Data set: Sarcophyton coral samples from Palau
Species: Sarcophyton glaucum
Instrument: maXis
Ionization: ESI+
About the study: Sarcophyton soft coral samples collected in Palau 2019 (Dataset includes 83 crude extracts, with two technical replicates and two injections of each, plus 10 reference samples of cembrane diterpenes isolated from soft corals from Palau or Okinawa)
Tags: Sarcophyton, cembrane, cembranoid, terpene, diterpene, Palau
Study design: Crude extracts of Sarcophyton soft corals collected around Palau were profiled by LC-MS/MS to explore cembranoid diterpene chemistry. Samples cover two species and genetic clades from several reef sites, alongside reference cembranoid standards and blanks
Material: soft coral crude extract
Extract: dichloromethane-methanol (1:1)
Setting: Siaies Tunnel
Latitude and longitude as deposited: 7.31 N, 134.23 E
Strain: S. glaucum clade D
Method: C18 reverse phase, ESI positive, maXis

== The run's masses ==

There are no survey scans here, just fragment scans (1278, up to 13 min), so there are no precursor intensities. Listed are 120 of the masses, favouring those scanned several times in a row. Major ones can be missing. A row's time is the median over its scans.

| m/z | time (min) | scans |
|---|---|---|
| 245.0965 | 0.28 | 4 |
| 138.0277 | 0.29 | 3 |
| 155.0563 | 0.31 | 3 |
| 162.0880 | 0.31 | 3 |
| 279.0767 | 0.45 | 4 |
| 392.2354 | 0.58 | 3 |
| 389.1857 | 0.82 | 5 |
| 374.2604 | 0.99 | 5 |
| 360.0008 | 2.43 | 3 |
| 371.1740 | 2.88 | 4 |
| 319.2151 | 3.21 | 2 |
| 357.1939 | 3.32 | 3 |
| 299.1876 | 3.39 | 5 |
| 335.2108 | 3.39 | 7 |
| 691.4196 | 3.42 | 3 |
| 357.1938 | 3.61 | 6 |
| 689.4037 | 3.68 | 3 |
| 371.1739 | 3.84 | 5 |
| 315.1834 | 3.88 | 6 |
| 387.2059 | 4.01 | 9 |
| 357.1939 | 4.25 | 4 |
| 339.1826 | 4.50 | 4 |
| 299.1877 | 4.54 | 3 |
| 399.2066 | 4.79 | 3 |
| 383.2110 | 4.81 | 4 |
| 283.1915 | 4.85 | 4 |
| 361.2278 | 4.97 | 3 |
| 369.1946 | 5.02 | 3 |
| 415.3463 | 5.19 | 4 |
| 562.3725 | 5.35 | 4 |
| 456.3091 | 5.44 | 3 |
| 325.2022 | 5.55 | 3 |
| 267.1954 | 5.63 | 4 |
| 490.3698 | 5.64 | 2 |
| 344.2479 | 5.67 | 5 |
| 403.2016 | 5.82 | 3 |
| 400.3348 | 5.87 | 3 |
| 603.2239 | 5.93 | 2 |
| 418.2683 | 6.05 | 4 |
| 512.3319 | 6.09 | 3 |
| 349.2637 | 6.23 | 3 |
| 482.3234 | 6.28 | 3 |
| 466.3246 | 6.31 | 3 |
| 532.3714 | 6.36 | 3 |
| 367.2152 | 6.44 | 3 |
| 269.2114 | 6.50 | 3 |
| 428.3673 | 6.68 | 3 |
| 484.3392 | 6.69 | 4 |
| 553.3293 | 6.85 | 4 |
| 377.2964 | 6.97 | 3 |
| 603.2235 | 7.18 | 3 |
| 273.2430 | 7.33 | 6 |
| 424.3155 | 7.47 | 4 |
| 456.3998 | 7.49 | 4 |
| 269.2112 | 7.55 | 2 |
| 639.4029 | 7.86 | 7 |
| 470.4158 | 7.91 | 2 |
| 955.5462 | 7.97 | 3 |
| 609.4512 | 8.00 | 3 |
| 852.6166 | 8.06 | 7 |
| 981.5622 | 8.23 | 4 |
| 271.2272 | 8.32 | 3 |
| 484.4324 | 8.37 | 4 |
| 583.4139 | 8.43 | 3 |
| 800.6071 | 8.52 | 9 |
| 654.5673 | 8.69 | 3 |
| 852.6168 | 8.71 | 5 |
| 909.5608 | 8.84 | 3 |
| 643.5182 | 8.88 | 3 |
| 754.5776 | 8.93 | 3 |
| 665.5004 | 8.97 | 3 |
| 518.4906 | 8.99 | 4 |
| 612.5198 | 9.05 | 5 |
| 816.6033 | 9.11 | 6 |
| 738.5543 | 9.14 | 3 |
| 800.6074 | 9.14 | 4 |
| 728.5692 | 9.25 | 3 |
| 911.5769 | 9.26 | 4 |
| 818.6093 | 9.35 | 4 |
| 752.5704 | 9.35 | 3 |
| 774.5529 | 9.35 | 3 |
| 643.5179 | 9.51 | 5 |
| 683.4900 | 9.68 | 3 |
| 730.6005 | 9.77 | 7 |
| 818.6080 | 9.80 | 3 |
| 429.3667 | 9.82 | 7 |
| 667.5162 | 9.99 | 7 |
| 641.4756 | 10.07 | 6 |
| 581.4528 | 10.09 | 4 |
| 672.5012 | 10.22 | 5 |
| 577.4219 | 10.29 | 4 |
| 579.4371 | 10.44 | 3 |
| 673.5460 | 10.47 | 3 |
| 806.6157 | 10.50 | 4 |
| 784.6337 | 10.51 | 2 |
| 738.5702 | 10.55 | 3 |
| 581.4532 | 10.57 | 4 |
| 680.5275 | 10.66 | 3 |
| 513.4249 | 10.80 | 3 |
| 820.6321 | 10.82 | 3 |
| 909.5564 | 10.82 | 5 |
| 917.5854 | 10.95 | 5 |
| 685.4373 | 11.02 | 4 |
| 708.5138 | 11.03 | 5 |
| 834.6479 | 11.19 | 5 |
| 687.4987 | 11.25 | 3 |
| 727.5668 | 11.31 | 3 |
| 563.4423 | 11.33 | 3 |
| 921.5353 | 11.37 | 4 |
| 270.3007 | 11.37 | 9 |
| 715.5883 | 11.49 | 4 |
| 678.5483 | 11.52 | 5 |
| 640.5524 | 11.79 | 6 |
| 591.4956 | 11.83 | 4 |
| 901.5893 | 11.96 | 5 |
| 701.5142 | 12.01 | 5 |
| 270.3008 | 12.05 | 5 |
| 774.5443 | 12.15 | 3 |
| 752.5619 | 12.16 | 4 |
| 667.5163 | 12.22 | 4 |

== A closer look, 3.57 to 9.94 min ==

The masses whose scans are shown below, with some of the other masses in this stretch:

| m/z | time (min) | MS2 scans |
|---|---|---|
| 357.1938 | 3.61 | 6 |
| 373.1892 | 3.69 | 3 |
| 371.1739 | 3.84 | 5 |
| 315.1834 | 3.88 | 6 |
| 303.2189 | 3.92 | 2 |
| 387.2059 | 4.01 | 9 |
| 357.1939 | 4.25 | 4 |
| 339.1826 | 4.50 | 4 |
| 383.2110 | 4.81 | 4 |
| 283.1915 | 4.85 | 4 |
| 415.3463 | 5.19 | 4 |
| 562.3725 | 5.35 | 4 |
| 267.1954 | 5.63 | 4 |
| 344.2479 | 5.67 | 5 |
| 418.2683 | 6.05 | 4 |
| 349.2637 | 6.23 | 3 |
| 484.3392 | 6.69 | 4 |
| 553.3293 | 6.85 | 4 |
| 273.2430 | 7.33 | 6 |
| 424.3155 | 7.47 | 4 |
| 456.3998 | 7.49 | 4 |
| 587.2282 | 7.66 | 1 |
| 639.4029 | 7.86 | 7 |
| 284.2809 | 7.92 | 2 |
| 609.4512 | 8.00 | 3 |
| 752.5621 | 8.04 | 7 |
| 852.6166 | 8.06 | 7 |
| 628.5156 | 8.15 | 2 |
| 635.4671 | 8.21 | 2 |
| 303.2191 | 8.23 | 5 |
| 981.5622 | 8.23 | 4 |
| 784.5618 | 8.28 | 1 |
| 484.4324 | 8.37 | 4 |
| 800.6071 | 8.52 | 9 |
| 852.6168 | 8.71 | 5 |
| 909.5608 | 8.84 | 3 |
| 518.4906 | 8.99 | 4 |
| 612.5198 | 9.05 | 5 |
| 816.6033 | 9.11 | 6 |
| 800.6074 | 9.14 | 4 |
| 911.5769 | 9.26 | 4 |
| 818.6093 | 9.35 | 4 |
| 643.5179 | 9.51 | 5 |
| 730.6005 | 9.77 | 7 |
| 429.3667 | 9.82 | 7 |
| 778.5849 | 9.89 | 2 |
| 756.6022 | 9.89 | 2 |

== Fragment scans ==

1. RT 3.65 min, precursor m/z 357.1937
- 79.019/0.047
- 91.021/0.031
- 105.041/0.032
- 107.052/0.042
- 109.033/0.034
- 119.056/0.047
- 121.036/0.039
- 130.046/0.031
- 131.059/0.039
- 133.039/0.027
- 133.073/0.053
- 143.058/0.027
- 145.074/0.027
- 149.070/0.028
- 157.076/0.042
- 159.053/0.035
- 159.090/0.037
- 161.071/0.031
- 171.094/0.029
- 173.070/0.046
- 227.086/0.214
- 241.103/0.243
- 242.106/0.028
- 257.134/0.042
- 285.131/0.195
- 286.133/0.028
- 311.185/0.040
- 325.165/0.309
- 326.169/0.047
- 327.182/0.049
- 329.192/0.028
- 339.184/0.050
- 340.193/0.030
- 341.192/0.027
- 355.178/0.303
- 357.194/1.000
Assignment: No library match. Formula: undetermined. Losses from the precursor: CH2O to 327.182. Small ions: 157.076 C10H9N2+.

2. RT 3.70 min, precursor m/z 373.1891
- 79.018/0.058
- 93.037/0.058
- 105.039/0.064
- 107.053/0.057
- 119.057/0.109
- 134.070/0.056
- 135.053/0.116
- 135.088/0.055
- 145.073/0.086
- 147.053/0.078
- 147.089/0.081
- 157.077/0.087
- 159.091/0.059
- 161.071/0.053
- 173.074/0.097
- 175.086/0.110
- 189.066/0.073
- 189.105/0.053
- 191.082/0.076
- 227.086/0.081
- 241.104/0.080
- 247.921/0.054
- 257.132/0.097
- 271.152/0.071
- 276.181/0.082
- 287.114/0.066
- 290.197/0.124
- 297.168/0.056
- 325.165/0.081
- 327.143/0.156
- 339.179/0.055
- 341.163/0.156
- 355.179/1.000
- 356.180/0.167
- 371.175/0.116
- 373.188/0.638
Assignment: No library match. Ranked ion formulas (unconfirmed): C17H30N2O5P+ 0.09. Losses from the precursor: CH4O to 341.163. Small ions: 79.018 C5H3O+.

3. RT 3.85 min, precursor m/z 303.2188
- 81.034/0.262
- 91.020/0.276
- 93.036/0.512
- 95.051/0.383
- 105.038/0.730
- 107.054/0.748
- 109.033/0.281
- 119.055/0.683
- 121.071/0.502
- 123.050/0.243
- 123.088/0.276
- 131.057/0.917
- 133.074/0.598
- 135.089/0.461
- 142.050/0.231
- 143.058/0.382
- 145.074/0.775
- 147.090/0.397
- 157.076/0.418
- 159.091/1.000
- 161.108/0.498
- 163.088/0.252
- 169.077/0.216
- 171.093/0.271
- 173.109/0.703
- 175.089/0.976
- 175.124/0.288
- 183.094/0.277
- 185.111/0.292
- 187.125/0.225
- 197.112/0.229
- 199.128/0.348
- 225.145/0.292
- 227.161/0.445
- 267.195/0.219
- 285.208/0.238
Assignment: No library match. Formula: undetermined. Losses from the precursor: H2O to 285.208. Small ions: 159.091 C10H11N2+, 157.076 C10H9N2+. Often a marker: 159.091 (tryptophan immonium); isomers are possible.

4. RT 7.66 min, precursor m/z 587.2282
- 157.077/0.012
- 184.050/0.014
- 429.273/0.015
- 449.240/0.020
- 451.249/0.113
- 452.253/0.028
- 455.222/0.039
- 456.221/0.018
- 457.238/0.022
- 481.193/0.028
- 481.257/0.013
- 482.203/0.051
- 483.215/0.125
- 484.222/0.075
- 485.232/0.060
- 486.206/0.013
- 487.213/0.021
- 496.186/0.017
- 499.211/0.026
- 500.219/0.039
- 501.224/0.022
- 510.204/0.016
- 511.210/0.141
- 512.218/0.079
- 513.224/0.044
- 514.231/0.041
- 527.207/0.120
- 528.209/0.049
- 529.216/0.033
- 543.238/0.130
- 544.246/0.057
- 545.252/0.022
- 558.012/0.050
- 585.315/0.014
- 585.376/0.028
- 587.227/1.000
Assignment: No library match. Formula: undetermined. Losses from the precursor: CO2 to 543.238, C2H4O2 to 527.207.

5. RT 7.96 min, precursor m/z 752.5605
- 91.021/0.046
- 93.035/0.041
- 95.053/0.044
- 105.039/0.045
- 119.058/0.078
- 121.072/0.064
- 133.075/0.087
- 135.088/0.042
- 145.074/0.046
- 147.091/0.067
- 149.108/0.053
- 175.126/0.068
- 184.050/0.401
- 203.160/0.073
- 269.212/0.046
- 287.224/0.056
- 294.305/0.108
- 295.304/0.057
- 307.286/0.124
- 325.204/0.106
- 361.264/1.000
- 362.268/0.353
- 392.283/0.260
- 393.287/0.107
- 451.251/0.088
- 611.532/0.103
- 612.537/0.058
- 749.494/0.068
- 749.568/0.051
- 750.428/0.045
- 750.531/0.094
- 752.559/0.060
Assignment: Ion formula probably C43H79NO7P+. Class: Glycerophospholipids. This scan alone may not settle the call.
Peaks:
- 752.559 C43H79NO7P+ precursor
- 612.537 C40H70NO3+
- 325.204 C21H27NO2+•

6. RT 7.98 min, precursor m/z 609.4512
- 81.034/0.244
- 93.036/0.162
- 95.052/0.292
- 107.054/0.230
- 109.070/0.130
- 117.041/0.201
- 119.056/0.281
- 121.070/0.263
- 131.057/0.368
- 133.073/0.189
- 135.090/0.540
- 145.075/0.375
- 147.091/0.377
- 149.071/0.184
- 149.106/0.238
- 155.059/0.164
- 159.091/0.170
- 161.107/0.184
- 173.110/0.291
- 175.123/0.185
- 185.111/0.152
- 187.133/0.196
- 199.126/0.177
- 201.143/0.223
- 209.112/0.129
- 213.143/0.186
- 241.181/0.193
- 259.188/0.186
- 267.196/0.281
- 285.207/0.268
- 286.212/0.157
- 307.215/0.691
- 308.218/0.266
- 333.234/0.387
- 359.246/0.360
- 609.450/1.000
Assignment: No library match. Formula: undetermined. Small ions: 161.107 C10H13N2+, 81.034 C5H5O+.

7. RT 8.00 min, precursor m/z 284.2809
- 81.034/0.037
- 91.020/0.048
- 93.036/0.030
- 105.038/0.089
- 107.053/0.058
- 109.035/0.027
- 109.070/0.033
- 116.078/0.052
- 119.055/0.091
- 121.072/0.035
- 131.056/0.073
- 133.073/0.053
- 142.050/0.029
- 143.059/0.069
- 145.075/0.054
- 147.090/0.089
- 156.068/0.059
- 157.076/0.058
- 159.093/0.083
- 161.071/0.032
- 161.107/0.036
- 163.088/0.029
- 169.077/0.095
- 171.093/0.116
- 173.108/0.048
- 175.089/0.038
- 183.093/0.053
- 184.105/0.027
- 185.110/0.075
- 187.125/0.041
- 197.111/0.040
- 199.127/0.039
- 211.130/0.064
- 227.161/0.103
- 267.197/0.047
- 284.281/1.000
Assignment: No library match. Formula: undetermined.

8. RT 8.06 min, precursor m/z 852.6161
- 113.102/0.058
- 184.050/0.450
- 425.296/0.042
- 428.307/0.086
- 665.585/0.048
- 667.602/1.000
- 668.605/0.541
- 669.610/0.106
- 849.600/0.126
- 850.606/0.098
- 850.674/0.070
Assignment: Ion formula probably C48H87NO9P+.
Peaks:
- 667.602 C45H79O3+

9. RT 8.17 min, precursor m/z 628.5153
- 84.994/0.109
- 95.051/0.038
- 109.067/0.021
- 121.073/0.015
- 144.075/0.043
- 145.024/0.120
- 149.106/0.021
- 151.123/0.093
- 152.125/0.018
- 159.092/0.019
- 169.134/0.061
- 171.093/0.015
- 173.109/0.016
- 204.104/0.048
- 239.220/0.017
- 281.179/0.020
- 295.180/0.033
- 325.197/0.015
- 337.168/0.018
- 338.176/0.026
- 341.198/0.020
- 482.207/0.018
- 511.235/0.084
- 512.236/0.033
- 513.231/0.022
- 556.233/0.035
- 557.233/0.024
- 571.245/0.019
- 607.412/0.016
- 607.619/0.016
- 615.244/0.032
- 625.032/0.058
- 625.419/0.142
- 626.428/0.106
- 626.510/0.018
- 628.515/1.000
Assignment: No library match. Formula: undetermined. Small ions: 159.092 C10H11N2+, 151.123 C9H15N2+.

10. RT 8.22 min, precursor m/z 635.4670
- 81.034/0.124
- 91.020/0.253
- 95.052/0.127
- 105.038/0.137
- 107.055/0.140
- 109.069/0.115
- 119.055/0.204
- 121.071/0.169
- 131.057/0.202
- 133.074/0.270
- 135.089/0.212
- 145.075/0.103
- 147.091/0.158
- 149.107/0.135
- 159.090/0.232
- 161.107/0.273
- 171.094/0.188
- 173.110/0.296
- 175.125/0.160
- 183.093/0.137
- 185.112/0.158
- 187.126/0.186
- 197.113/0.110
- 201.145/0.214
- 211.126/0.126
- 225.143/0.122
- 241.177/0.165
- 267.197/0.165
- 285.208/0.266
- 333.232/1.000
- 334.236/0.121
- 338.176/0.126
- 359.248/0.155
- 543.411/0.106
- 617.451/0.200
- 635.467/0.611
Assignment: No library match. Formula: undetermined. Small ions: 161.107 C10H13N2+, 149.107 C9H13N2+, 81.034 C5H5O+.

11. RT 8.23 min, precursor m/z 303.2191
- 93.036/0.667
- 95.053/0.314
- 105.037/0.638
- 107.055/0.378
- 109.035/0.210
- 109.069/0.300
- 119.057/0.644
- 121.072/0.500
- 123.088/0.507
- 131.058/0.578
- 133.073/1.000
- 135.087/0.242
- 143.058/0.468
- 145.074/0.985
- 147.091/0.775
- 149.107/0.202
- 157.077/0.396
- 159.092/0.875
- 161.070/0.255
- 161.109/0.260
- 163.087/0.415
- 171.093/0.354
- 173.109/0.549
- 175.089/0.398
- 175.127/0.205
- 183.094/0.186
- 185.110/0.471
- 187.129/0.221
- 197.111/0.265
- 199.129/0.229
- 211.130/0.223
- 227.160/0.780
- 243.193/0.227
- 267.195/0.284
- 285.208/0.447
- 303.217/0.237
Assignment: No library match. Formula: undetermined. Losses from the precursor: H2O to 285.208. Small ions: 159.092 C10H11N2+, 157.077 C10H9N2+. Often a marker: 159.092 (tryptophan immonium); isomers are possible.

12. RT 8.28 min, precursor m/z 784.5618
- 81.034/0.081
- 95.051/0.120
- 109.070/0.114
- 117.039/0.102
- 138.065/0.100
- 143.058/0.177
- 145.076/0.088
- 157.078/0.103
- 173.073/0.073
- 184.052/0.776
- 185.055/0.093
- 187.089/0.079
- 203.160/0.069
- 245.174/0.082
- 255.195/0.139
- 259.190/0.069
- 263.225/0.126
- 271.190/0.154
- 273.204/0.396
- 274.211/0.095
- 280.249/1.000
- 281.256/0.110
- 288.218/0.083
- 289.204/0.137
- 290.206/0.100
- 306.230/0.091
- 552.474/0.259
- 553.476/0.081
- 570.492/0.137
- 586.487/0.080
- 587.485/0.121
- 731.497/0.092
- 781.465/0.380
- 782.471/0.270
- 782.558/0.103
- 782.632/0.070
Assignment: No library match. Formula: undetermined. Small ions: 145.076 C9H9N2+, 81.034 C5H5O+.

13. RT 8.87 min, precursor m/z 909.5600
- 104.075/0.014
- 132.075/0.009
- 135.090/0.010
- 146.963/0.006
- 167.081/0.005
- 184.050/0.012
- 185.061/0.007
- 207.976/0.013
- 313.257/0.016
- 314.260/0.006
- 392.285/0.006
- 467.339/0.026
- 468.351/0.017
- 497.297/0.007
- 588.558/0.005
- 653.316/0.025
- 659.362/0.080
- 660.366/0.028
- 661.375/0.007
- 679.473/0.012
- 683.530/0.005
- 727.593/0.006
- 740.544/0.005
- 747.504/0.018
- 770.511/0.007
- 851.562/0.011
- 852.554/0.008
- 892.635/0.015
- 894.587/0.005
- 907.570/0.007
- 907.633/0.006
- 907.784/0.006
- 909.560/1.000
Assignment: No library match. Formula: undetermined. Losses from the precursor: C6H10O5 to 747.504. Small ions: 167.081 C8H11N2O2+.

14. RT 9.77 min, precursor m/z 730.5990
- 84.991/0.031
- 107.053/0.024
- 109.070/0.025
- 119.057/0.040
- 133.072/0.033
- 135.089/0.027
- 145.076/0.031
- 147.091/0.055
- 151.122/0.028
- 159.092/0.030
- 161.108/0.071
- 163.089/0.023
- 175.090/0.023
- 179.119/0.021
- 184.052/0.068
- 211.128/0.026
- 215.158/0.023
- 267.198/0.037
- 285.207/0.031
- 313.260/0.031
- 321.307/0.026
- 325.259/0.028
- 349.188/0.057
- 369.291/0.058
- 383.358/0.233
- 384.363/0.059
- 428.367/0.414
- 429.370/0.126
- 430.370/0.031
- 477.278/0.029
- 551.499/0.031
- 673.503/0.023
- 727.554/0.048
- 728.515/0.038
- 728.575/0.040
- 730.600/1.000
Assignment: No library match. Formula: undetermined. Small ions: 161.108 C10H13N2+, 159.092 C10H11N2+, 151.122 C9H15N2+, 147.091 C9H11N2+, 145.076 C9H9N2+.

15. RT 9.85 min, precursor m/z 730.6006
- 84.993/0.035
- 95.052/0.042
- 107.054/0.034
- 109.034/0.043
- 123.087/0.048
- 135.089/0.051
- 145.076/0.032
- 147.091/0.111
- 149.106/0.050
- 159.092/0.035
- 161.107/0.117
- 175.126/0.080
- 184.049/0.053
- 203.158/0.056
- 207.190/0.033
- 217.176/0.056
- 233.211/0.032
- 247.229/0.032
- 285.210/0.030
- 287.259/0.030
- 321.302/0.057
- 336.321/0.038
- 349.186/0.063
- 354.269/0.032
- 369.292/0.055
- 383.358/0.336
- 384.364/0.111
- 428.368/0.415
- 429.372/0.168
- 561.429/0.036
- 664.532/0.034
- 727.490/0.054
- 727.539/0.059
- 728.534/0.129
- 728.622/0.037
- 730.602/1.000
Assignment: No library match. Formula: undetermined. Small ions: 161.107 C10H13N2+, 159.092 C10H11N2+, 147.091 C9H11N2+, 145.076 C9H9N2+.

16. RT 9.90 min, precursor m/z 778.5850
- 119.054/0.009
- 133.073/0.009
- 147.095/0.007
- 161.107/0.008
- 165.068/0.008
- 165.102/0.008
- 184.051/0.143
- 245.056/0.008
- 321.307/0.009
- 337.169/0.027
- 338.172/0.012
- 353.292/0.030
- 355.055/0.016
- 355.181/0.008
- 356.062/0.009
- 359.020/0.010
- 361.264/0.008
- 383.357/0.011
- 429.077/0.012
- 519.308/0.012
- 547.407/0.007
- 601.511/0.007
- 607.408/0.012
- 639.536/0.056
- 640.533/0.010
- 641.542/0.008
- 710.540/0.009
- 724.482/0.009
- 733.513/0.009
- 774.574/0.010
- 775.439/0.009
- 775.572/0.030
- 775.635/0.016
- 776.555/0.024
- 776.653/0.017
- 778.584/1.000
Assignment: Ion formula probably C43H81NNaO9+. This ion alone may not settle the call.
Peaks:
- 778.584 C43H81NNaO9+ precursor
- 639.536 C42H71O4+
- 184.051 C12H8O2+•

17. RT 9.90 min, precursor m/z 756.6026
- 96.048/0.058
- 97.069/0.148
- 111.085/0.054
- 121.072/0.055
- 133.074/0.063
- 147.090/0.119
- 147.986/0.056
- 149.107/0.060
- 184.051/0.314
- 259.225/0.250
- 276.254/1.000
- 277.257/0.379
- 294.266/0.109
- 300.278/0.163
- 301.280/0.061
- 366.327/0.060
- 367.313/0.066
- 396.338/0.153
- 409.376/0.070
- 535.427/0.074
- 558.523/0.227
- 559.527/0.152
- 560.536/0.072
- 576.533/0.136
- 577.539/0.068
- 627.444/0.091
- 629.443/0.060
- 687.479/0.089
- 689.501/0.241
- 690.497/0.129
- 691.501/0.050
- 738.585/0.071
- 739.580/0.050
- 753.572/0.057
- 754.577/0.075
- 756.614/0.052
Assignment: Ion formula probably C43H82NO9+. This scan alone may not settle the call.

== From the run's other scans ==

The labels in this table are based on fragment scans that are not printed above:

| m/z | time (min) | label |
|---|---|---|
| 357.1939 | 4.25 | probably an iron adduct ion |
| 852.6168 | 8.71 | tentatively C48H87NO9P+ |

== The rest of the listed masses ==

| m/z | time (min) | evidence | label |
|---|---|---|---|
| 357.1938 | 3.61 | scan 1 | unassigned |
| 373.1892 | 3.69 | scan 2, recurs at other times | unassigned (perhaps background, or a peak's tail) |
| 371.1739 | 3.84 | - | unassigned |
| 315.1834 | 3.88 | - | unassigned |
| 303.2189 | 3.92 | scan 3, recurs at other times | unassigned (perhaps background, or a peak's tail) |
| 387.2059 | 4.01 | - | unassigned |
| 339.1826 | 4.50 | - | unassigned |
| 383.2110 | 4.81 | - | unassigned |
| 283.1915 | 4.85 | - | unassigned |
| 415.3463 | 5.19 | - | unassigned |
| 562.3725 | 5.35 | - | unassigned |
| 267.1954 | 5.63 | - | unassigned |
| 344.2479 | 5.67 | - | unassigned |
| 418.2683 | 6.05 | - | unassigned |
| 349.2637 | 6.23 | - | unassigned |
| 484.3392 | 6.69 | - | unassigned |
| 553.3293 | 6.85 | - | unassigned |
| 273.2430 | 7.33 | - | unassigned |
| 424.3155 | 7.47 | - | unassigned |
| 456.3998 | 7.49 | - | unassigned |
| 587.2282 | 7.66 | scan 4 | unassigned |
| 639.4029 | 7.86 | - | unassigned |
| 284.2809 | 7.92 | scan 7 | unassigned |
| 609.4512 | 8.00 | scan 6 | unassigned |
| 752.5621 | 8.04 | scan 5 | tentatively C43H79NO7P+ |
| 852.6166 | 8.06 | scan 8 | tentatively C48H87NO9P+ |
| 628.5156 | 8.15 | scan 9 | unassigned |
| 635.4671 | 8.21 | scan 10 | unassigned |
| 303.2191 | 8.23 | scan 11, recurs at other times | unassigned (perhaps background, or a peak's tail) |
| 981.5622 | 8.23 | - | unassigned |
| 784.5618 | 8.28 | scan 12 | unassigned |
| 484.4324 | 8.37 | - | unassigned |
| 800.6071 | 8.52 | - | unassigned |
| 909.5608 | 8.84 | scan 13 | unassigned |
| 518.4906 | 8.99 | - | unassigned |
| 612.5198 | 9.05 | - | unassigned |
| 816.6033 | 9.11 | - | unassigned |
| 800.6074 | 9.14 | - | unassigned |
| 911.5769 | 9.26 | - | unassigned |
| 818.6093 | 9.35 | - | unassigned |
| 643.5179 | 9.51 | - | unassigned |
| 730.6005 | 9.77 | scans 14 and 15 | unassigned |
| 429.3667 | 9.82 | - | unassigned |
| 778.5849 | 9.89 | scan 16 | tentatively C43H81NNaO9+ |
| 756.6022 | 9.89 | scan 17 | tentatively C43H82NO9+ |